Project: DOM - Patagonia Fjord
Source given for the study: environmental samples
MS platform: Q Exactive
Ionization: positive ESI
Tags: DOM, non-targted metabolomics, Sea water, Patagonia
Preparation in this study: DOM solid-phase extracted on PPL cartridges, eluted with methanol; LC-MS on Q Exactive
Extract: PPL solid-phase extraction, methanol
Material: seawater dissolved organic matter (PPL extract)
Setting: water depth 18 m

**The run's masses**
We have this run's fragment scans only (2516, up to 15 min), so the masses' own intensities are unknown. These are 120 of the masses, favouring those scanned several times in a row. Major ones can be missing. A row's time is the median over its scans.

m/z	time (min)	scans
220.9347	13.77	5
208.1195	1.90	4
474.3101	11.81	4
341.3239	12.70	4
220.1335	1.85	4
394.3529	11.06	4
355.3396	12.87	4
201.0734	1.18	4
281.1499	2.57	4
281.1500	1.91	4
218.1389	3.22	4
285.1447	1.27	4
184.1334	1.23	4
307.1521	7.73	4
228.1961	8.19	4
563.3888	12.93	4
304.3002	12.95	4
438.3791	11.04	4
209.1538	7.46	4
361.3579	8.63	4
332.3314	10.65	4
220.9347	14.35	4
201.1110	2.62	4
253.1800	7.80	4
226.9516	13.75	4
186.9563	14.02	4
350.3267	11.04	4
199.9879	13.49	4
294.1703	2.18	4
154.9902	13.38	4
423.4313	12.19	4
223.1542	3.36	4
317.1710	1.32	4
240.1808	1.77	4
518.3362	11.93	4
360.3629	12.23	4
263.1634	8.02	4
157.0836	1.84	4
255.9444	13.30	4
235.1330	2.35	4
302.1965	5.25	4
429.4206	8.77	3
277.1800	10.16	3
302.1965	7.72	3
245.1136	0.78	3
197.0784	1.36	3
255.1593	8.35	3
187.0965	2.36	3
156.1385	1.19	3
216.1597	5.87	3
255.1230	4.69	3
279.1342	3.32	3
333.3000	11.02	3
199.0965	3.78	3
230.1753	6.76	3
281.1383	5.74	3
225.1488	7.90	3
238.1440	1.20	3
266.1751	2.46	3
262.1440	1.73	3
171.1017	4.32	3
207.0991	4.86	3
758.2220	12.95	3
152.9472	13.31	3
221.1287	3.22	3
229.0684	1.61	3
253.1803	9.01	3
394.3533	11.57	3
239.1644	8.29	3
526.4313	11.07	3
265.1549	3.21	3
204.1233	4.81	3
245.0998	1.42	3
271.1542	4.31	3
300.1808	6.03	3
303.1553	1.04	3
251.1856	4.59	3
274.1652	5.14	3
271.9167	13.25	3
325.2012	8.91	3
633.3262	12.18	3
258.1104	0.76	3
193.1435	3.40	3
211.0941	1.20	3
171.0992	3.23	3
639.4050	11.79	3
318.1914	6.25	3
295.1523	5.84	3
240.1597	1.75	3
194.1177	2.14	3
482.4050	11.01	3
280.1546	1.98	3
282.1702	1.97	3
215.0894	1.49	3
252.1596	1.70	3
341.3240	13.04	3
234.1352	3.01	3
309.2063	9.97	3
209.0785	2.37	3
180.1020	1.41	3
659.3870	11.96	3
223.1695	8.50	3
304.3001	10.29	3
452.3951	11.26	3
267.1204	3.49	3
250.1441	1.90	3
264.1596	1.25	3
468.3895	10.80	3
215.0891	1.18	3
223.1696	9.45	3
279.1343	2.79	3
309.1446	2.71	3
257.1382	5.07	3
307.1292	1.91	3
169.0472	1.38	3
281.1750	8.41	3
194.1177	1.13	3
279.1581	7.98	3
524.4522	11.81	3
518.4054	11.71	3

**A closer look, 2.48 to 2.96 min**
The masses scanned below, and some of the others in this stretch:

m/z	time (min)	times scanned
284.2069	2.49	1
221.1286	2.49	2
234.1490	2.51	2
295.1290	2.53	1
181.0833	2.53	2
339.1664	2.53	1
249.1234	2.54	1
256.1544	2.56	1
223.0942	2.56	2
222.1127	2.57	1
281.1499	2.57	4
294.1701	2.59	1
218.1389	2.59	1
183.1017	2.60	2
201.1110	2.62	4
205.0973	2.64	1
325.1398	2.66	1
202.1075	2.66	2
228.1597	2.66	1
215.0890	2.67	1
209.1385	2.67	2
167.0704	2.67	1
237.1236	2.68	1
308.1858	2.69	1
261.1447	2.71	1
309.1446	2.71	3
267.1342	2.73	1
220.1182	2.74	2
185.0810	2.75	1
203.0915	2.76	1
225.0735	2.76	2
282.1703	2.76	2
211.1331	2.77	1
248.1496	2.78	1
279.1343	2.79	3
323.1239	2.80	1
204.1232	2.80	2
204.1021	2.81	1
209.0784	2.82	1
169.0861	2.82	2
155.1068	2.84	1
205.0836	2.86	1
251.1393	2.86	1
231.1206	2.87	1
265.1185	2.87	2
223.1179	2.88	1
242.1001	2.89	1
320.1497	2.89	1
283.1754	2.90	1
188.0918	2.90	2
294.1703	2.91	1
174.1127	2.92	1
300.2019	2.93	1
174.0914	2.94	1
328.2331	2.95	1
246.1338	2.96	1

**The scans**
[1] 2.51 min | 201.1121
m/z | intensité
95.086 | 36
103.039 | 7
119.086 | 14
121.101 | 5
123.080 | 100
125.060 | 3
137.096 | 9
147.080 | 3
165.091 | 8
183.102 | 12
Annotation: Composition C10H17O4+; not identified further.
Peak assignments: m/z 95.086 C7H11+ (C3H6O4 lost); m/z 103.039 C4H7O3+ (C6H10O lost); m/z 119.086 C9H11+; m/z 137.096 C9H13O+ (CH2O2 + H2O lost); m/z 165.091 C10H13O2+ (2 H2O lost); m/z 183.102 C10H15O3+ (H2O lost)

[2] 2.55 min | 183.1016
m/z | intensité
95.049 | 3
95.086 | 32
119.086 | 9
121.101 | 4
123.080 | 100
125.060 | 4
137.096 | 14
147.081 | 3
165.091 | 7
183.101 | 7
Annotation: Composition C10H15O3+; not identified further.
Peak assignments: m/z 95.086 C7H11+ (C3H4O3 lost); m/z 119.086 C9H11+ (CH2O2 + H2O lost); m/z 137.096 C9H13O+ (CH2O2 lost); m/z 165.091 C10H13O2+ (H2O lost); m/z 183.101 C10H15O3+ (precursor)

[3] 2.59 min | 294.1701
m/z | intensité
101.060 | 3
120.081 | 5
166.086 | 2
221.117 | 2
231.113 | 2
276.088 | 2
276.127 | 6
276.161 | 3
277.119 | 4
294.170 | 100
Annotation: Tentative composition C16H24NO4+.

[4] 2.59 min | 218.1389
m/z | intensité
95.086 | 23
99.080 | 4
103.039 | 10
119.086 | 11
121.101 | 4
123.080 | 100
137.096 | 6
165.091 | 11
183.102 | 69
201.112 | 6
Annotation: Composition C10H20NO4+; not identified further.
Peak assignments: m/z 95.086 C7H11+ (C3H9NO4 lost); m/z 103.039 C4H7O3+ (C6H13NO lost); m/z 119.086 C9H11+; m/z 137.096 C9H13O+; m/z 165.091 C10H13O2+ (2 H2O + NH3 lost); m/z 183.102 C10H15O3+ (H2O + NH3 lost); m/z 201.112 C10H17O4+ (NH3 lost)

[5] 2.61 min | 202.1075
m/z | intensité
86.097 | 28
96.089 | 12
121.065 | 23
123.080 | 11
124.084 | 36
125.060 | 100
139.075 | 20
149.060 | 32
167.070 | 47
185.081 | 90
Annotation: Composition C9H16NO4+; not identified further.
Peak assignments: m/z 121.065 C8H9O+; m/z 125.060 C7H9O2+ (C2H7NO2 lost); m/z 139.075 C8H11O2+ (CH5NO2 lost); m/z 149.060 C9H9O2+ (2 H2O + NH3 lost); m/z 167.070 C9H11O3+ (H2O + NH3 lost); m/z 185.081 C9H13O4+ (NH3 lost)

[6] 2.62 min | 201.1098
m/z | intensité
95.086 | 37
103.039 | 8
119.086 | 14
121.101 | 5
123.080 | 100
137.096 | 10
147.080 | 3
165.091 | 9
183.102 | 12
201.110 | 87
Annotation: Tentative composition C6H13N6O2+. This ion alone may not settle the call.

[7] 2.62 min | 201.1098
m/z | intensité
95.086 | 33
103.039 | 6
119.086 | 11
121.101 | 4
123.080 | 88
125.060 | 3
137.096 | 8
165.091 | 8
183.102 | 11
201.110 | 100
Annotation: Tentative composition C6H13N6O2+. This ion alone may not settle the call.

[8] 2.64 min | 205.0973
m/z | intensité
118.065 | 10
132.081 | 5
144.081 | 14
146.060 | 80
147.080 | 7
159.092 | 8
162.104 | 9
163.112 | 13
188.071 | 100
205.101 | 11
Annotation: Neutral formula C11H12N2O2 ([M+H]+); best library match Tryptophan, SMILES OC(=O)C(N)Cc1c[nH]c2ccccc12. Ambiguous: O=C(O)CNCc1c[nH]c2ccccc12 fits too. Class: Organoheterocyclic compounds > Indoles and derivatives.
Peak assignments: m/z 118.065 C8H8N+ (C3H5NO2 lost); m/z 132.081 C9H10N+ (C2H3NO2 lost); m/z 144.081 C10H10N+ (CH3NO2 lost); m/z 146.060 C9H8NO+ (C2H5NO lost); m/z 159.092 C10H11N2+ (CH2O2 lost); m/z 188.071 C11H10NO2+ (NH3 lost)

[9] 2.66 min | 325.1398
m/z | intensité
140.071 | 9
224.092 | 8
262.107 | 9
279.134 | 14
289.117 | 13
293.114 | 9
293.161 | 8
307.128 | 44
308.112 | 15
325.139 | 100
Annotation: Composition C15H21N2O6+; not identified further.
Peak assignments: m/z 140.071 C7H10NO2+ (C8H11NO4 lost); m/z 224.092 C11H14NO4+ (C4H7NO2 lost); m/z 262.107 C14H16NO4+ (CH5NO2 lost); m/z 279.134 C14H19N2O4+ (CH2O2 lost); m/z 293.114 C14H17N2O5+ (CH4O lost); m/z 307.128 C15H19N2O5+ (H2O lost); m/z 325.139 C15H21N2O6+ (precursor)

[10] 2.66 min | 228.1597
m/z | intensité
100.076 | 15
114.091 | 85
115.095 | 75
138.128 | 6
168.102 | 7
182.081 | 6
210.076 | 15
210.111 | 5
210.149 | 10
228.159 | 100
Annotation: Composition C12H22NO3+; not identified further.
Peak assignments: m/z 100.076 C5H10NO+ (C7H12O2 lost); m/z 114.091 C6H12NO+ (C6H10O2 lost); m/z 138.128 C9H16N+ (C3H6O3 lost); m/z 168.102 C9H14NO2+ (C3H8O lost); m/z 210.149 C12H20NO2+ (H2O lost); m/z 228.159 C12H22NO3+ (precursor)

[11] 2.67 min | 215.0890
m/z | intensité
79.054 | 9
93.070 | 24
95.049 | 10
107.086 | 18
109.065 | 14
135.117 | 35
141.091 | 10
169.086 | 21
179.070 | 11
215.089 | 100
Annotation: Tentative composition C8H16NaO5+. This spectrum alone may not be enough to confirm it.
Peak assignments: m/z 79.054 C6H7+; m/z 93.070 C7H9+; m/z 95.049 C6H7O+; m/z 107.086 C8H11+; m/z 109.065 C7H9O+; m/z 141.091 C8H13O2+; m/z 215.089 C8H16NaO5+ (precursor)

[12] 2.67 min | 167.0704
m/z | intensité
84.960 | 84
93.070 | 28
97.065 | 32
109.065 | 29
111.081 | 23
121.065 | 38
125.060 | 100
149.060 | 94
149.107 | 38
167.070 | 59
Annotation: C9H11O3+; most likely C9H10O3 as [M+H]+. No structure assigned.
Peak assignments: m/z 93.070 C7H9+ (C2H2O3 lost); m/z 97.065 C6H9O+ (C3H2O2 lost); m/z 109.065 C7H9O+ (C2H2O2 lost); m/z 111.081 C7H11O+ (C2O2 lost); m/z 121.065 C8H9O+ (CH2O2 lost); m/z 125.060 C7H9O2+ (C2H2O lost); m/z 149.060 C9H9O2+ (H2O lost); m/z 167.070 C9H11O3+ (precursor)
Possible structures for C9H10O3 [M+H]+ (probability): 3-phenyllactic acid, O=C(O)C(O)Cc1ccccc1: 6%; 3-[5-(hydroxymethyl)furan-2-yl]-2-methylprop-2-enal, CC(C=O)=Cc1ccc(CO)o1: 4%; not listed: 90%

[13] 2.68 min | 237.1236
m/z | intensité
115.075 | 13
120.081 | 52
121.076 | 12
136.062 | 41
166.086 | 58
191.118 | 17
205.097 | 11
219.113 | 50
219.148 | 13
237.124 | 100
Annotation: [M+H]+ of C12H16N2O3; a weak lead is Ala-phe, CC(N)C(=O)NC(Cc1ccccc1)C(=O)O or something close to it.
Peak assignments: m/z 115.075 C6H11O2+ (C6H6N2O lost); m/z 120.081 C8H10N+ (C4H7NO3 lost); m/z 121.076 C7H9N2+ (C5H8O3 lost); m/z 166.086 C9H12NO2+ (C3H5NO lost); m/z 191.118 C11H15N2O+ (CH2O2 lost); m/z 205.097 C11H13N2O2+ (CH4O lost); m/z 219.113 C12H15N2O2+ (H2O lost); m/z 237.124 C12H17N2O3+ (precursor)

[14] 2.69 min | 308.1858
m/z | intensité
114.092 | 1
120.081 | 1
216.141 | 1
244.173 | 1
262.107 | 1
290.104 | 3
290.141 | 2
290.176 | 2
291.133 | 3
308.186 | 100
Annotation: Tentative composition C17H26NO4+.

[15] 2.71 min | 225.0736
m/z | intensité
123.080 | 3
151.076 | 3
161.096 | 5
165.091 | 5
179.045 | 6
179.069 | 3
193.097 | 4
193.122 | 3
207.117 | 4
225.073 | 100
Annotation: Tentative composition C9H14NaO5+. This scan alone may not settle the call.

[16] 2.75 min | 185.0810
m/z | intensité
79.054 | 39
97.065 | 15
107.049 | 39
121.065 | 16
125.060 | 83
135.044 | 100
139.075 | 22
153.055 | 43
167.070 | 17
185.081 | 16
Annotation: Composition C9H13O4+; not identified further.
Peak assignments: m/z 79.054 C6H7+ (C3H6O4 lost); m/z 97.065 C6H9O+ (C3H4O3 lost); m/z 107.049 C7H7O+ (C2H6O3 lost); m/z 121.065 C8H9O+ (CH2O2 + H2O lost); m/z 125.060 C7H9O2+ (C2H4O2 lost); m/z 135.044 C8H7O2+; m/z 139.075 C8H11O2+ (CH2O2 lost); m/z 153.055 C8H9O3+ (CH4O lost); m/z 167.070 C9H11O3+ (H2O lost); m/z 185.081 C9H13O4+ (precursor)

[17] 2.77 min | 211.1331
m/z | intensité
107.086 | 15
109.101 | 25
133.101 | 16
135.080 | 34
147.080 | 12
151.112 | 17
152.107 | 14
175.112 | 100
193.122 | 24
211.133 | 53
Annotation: Composition C12H19O3+; not identified further.
Peak assignments: m/z 107.086 C8H11+ (C4H8O3 lost); m/z 109.101 C8H13+ (C4H6O3 lost); m/z 135.080 C9H11O+ (C3H8O2 lost); m/z 147.080 C10H11O+; m/z 151.112 C10H15O+ (C2H4O2 lost); m/z 175.112 C12H15O+ (2 H2O lost); m/z 193.122 C12H17O2+ (H2O lost); m/z 211.133 C12H19O3+ (precursor)

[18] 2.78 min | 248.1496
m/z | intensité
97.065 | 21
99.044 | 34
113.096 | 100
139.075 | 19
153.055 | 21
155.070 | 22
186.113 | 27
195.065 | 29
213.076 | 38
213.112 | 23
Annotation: Composition C11H22NO5+; not identified further. This scan alone may not settle the call.
Peak assignments: m/z 97.065 C6H9O+ (C5H13NO4 lost); m/z 99.044 C5H7O2+ (C6H15NO3 lost); m/z 113.096 C7H13O+ (C4H9NO4 lost); m/z 139.075 C8H11O2+; m/z 153.055 C8H9O3+; m/z 155.070 C8H11O3+; m/z 186.113 C9H16NO3+ (C2H6O2 lost); m/z 213.112 C11H17O4+ (H2O + NH3 lost)

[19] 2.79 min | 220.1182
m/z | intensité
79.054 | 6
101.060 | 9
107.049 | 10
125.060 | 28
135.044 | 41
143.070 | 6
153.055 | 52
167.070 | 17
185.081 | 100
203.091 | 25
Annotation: C9H18NO5+; most likely C9H14O5 as [M+NH4]+. No structure assigned.
Peak assignments: m/z 79.054 C6H7+; m/z 101.060 C5H9O2+ (C4H9NO3 lost); m/z 107.049 C7H7O+; m/z 125.060 C7H9O2+; m/z 135.044 C8H7O2+; m/z 143.070 C7H11O3+ (C2H7NO2 lost); m/z 153.055 C8H9O3+; m/z 167.070 C9H11O3+ (2 H2O + NH3 lost); m/z 185.081 C9H13O4+ (H2O + NH3 lost); m/z 203.091 C9H15O5+ (NH3 lost)

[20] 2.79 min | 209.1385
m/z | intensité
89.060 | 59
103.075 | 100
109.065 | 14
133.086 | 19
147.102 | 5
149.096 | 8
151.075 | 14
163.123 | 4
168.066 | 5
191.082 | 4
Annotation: [M+H]+ of C9H20O5, probably COCCOCCOCCOCCO. Class: Organooxygen compounds.
Peak assignments: m/z 89.060 C4H9O2+ (C5H12O3 lost); m/z 103.075 C5H11O2+ (C4H10O3 lost); m/z 109.065 C7H9O+; m/z 147.102 C7H15O3+ (C2H6O2 lost)
Possible structures for C9H20O5 [M+H]+ (probability): COCCOCCOCCOCCO: 80%; not listed: 20%

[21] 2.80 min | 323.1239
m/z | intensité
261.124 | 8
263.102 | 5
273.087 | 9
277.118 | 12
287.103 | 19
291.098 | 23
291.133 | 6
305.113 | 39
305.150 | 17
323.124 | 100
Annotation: Composition C15H19N2O6+; not identified further.
Peak assignments: m/z 261.124 C14H17N2O3+ (CH2O3 lost); m/z 263.102 C13H15N2O4+ (C2H4O2 lost); m/z 273.087 C14H13N2O4+; m/z 277.118 C14H17N2O4+ (CH2O2 lost); m/z 287.103 C15H15N2O4+ (2 H2O lost); m/z 291.098 C14H15N2O5+ (CH4O lost); m/z 305.113 C15H17N2O5+ (H2O lost); m/z 323.124 C15H19N2O6+ (precursor)

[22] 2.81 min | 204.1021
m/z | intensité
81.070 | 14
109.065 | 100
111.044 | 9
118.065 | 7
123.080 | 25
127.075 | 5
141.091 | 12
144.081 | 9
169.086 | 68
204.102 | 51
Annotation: Composition C12H14NO2+; not identified further. This scan alone may not settle the call.
Peak assignments: m/z 81.070 C6H9+ (C6H5NO2 lost); m/z 109.065 C7H9O+ (C5H5NO lost); m/z 111.044 C6H7O2+ (C6H7N lost); m/z 118.065 C8H8N+ (C4H6O2 lost); m/z 127.075 C7H11O2+ (C5H3N lost); m/z 144.081 C10H10N+ (C2H4O2 lost); m/z 204.102 C12H14NO2+ (precursor)

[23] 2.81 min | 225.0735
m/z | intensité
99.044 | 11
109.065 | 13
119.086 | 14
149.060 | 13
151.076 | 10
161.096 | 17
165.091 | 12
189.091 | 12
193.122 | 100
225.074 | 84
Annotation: Elutes with scan 19, and together they fit one molecule, C9H14O5, as [M+NH4]+ there and [M+Na]+ here. That would make the ion C9H14NaO5+.

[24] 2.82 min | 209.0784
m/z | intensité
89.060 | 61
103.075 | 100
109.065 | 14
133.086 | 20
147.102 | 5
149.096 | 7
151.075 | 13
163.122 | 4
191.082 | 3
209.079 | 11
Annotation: Tentative composition C9H14NaO4+.
Peak assignments: m/z 89.060 C4H9O2+ (C5H5NaO2 lost); m/z 103.075 C5H11O2+ (C4H3NaO2 lost); m/z 109.065 C7H9O+ (C2H5NaO3 lost); m/z 151.075 C9H11O2+; m/z 209.079 C9H14NaO4+ (precursor)

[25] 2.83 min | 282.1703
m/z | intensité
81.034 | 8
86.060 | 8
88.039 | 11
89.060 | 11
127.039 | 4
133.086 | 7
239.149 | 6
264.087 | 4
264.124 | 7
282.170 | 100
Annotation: Composition C15H24NO4+; not identified further.
Peak assignments: m/z 81.034 C5H5O+; m/z 86.060 C4H8NO+ (C11H16O3 lost); m/z 88.039 C3H6NO2+ (C12H18O2 lost); m/z 127.039 C6H7O3+ (C9H17NO lost); m/z 282.170 C15H24NO4+ (precursor)

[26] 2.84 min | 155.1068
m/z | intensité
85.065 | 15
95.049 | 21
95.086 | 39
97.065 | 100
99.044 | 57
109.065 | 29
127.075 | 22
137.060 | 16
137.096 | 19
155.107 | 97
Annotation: C9H15O2+; most likely C9H14O2 as [M+H]+. No structure assigned.
Peak assignments: m/z 85.065 C5H9O+ (C4H6O lost); m/z 95.049 C6H7O+ (C3H8O lost); m/z 95.086 C7H11+ (C2H4O2 lost); m/z 97.065 C6H9O+ (C3H6O lost); m/z 99.044 C5H7O2+ (C4H8 lost); m/z 109.065 C7H9O+ (C2H6O lost); m/z 127.075 C7H11O2+ (C2H4 lost); m/z 137.096 C9H13O+ (H2O lost); m/z 155.107 C9H15O2+ (precursor)
Possible structures for C9H14O2 [M+H]+ (probability): 4-Oxo-2-nonenal, CCCCCC(=O)C=CC=O: 9%; 3Z-Nonen-2,5-dione, CCCCC(=O)C=CC(C)=O: 6%; 5-pentyl-3H-furan-2-one, CCCCCC1=CCC(=O)O1: 5%; (5-butylfuran-2-yl)methanol, CCCCc1ccc(CO)o1: 3%; not listed: 77%

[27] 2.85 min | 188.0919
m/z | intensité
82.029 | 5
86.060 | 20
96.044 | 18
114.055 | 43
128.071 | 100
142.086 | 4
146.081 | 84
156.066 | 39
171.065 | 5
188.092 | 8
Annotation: C8H14NO4+; most likely C8H13NO4 as [M+H]+. No structure assigned.
Peak assignments: m/z 82.029 C4H4NO+ (C4H10O3 lost); m/z 86.060 C4H8NO+ (C4H6O3 lost); m/z 96.044 C5H6NO+ (C3H8O3 lost); m/z 114.055 C5H8NO2+ (C3H6O2 lost); m/z 128.071 C6H10NO2+ (C2H4O2 lost); m/z 142.086 C7H12NO2+ (CH2O2 lost); m/z 146.081 C6H12NO3+ (C2H2O lost); m/z 156.066 C7H10NO3+ (CH4O lost); m/z 171.065 C8H11O4+ (NH3 lost); m/z 188.092 C8H14NO4+ (precursor)
Possible structures for C8H13NO4 [M+H]+ (probability): methyl (2S,4R)-1-acetyl-4-hydroxypyrrolidine-2-carboxylate, COC(=O)C1CC(O)CN1C(C)=O: 9%; methyl (Z)-2-acetamido-4-methoxybut-2-enoate, COCC=C(NC(C)=O)C(=O)OC: 6%; not listed: 85%

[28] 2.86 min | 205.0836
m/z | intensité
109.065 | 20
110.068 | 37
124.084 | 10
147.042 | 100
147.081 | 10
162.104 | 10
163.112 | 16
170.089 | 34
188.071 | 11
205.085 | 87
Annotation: Tentative composition C10H14NaO3+.
Peak assignments: m/z 109.065 C7H9O+ (C3H5NaO2 lost); m/z 147.042 C7H8NaO2+ (C3H6O lost); m/z 147.081 C10H11O+; m/z 205.085 C10H14NaO3+ (precursor)

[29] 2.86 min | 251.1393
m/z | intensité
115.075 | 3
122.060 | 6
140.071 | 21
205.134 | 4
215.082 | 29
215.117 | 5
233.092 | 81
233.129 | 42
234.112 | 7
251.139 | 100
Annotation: C13H19N2O3+; most likely C13H18N2O3 as [M+H]+. No structure assigned.

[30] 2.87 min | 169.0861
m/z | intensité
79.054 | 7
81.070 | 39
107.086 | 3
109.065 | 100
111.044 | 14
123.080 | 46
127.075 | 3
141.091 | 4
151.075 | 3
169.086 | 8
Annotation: Composition C9H13O3+; not identified further.
Peak assignments: m/z 79.054 C6H7+ (C3H6O3 lost); m/z 81.070 C6H9+ (C3H4O3 lost); m/z 109.065 C7H9O+ (C2H4O2 lost); m/z 111.044 C6H7O2+ (C3H6O lost); m/z 169.086 C9H13O3+ (precursor)

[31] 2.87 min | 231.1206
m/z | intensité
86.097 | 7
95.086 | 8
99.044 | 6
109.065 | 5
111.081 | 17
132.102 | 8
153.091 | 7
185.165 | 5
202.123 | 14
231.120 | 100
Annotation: Fragments with one fitting formula: 95.086 C7H11+, 86.097 C5H12N+. Formula: undetermined. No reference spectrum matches.

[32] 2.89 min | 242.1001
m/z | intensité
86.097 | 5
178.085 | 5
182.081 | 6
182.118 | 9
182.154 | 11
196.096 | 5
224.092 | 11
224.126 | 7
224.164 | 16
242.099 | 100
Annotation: Tentative composition C9H17NNaO5+. This ion alone may not settle the call.

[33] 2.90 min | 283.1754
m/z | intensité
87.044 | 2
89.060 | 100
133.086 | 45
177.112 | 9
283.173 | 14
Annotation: [M+H]+ of Hexaethylene glycol (C12H26O7); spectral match. OCCOCCOCCOCCOCCOCCO. Compound class: Organic oxygen compounds > Organooxygen compounds.
Peak assignments: m/z 87.044 C4H7O2+; m/z 89.060 C4H9O2+ (C8H18O5 lost); m/z 177.112 C8H17O4+ (C4H10O3 lost); m/z 283.173 C12H27O7+ (precursor)

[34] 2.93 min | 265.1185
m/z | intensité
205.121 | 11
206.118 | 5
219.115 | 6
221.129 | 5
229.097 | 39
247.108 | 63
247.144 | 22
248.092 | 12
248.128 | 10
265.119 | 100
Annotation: Composition C13H17N2O4+; not identified further.
Peak assignments: m/z 206.118 C12H16NO2+ (CHNO2 lost); m/z 221.129 C12H17N2O2+ (CO2 lost); m/z 229.097 C13H13N2O2+ (2 H2O lost); m/z 247.108 C13H15N2O3+ (H2O lost); m/z 248.092 C13H14NO4+ (NH3 lost); m/z 265.119 C13H17N2O4+ (precursor)

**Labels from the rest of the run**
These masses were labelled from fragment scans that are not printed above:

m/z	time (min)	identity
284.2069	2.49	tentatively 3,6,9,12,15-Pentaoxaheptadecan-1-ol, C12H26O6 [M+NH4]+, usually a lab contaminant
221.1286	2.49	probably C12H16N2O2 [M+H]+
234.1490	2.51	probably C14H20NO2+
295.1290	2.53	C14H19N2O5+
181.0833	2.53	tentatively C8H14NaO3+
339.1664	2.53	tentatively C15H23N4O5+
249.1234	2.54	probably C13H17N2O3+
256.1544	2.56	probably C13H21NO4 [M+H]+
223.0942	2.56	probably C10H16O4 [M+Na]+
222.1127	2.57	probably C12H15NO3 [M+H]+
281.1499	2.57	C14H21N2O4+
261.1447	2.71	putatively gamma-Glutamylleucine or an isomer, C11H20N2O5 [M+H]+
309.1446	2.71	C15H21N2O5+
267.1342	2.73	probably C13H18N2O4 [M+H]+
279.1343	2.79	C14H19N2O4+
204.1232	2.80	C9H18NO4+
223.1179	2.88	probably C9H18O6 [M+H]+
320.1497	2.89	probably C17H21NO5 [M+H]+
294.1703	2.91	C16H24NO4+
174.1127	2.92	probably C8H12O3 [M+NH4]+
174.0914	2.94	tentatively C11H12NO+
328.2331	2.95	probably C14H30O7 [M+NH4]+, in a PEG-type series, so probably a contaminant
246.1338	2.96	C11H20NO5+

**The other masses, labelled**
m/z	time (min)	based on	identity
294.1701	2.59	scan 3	tentatively C16H24NO4+
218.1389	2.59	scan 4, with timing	probably [M+NH4]+ of the molecule that gives 223.0942 (C10H16O4)
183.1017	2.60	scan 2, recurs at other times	C10H15O3+ (perhaps background, or a peak's tail)
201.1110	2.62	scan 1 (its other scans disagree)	C10H17O4+
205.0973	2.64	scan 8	putatively Tryptophan or an isomer, C11H12N2O2 [M+H]+
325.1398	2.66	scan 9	C15H21N2O6+
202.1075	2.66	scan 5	C9H16NO4+
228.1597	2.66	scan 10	C12H22NO3+
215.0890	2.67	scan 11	tentatively C8H16NaO5+
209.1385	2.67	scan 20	likely COCCOCCOCCOCCO, C9H20O5 [M+H]+, usually a lab contaminant
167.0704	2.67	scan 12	probably C9H10O3 [M+H]+
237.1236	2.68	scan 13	tentatively Ala-phe or an isomer, C12H16N2O3 [M+H]+
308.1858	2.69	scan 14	tentatively C17H26NO4+
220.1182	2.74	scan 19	probably C9H14O5 [M+NH4]+
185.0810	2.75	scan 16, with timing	probably [M+H-H2O]+ of the molecule that gives 220.1182 (C9H14O5)
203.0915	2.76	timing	probably [M+H]+ of the molecule that gives 220.1182 (C9H14O5)
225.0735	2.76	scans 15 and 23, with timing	probably [M+Na]+ of the molecule that gives 220.1182 (C9H14O5)
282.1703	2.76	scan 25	C15H24NO4+
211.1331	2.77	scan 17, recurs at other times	C12H19O3+ (perhaps background, or a peak's tail)
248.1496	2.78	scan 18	probably C11H22NO5+
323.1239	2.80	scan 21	C15H19N2O6+
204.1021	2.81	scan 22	probably C12H14NO2+
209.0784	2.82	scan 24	tentatively C9H14NaO4+
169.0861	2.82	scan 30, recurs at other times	C9H13O3+ (perhaps background, or a peak's tail)
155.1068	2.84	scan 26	probably C9H14O2 [M+H]+
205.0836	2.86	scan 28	tentatively C10H14NaO3+
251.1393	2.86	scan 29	probably C13H18N2O3 [M+H]+
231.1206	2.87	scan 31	unassigned
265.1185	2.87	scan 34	C13H17N2O4+
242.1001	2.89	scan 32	tentatively C9H17NNaO5+
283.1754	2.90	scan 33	putatively Hexaethylene glycol, C12H26O7 [M+H]+, usually a lab contaminant
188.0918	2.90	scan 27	probably C8H13NO4 [M+H]+
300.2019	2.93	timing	probably [M+NH4]+ of the molecule that gives 283.1754 (putatively Hexaethylene glycol), usually a lab contaminant

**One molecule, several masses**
- At 2.56 min, 2 masses probably come from one molecule, C10H16O4: 223.0942 [M+Na]+ and 218.1389 [M+NH4]+.
- At 2.74 min, 4 masses probably come from one molecule, C9H14O5: 220.1182 [M+NH4]+, 203.0915 [M+H]+, 225.0735 [M+Na]+ and 185.0810 [M+H-H2O]+.
- At 2.90 min, 2 masses probably come from one molecule, putatively Hexaethylene glycol (C12H26O7), usually a lab contaminant: 283.1754 [M+H]+ and 300.2019 [M+NH4]+.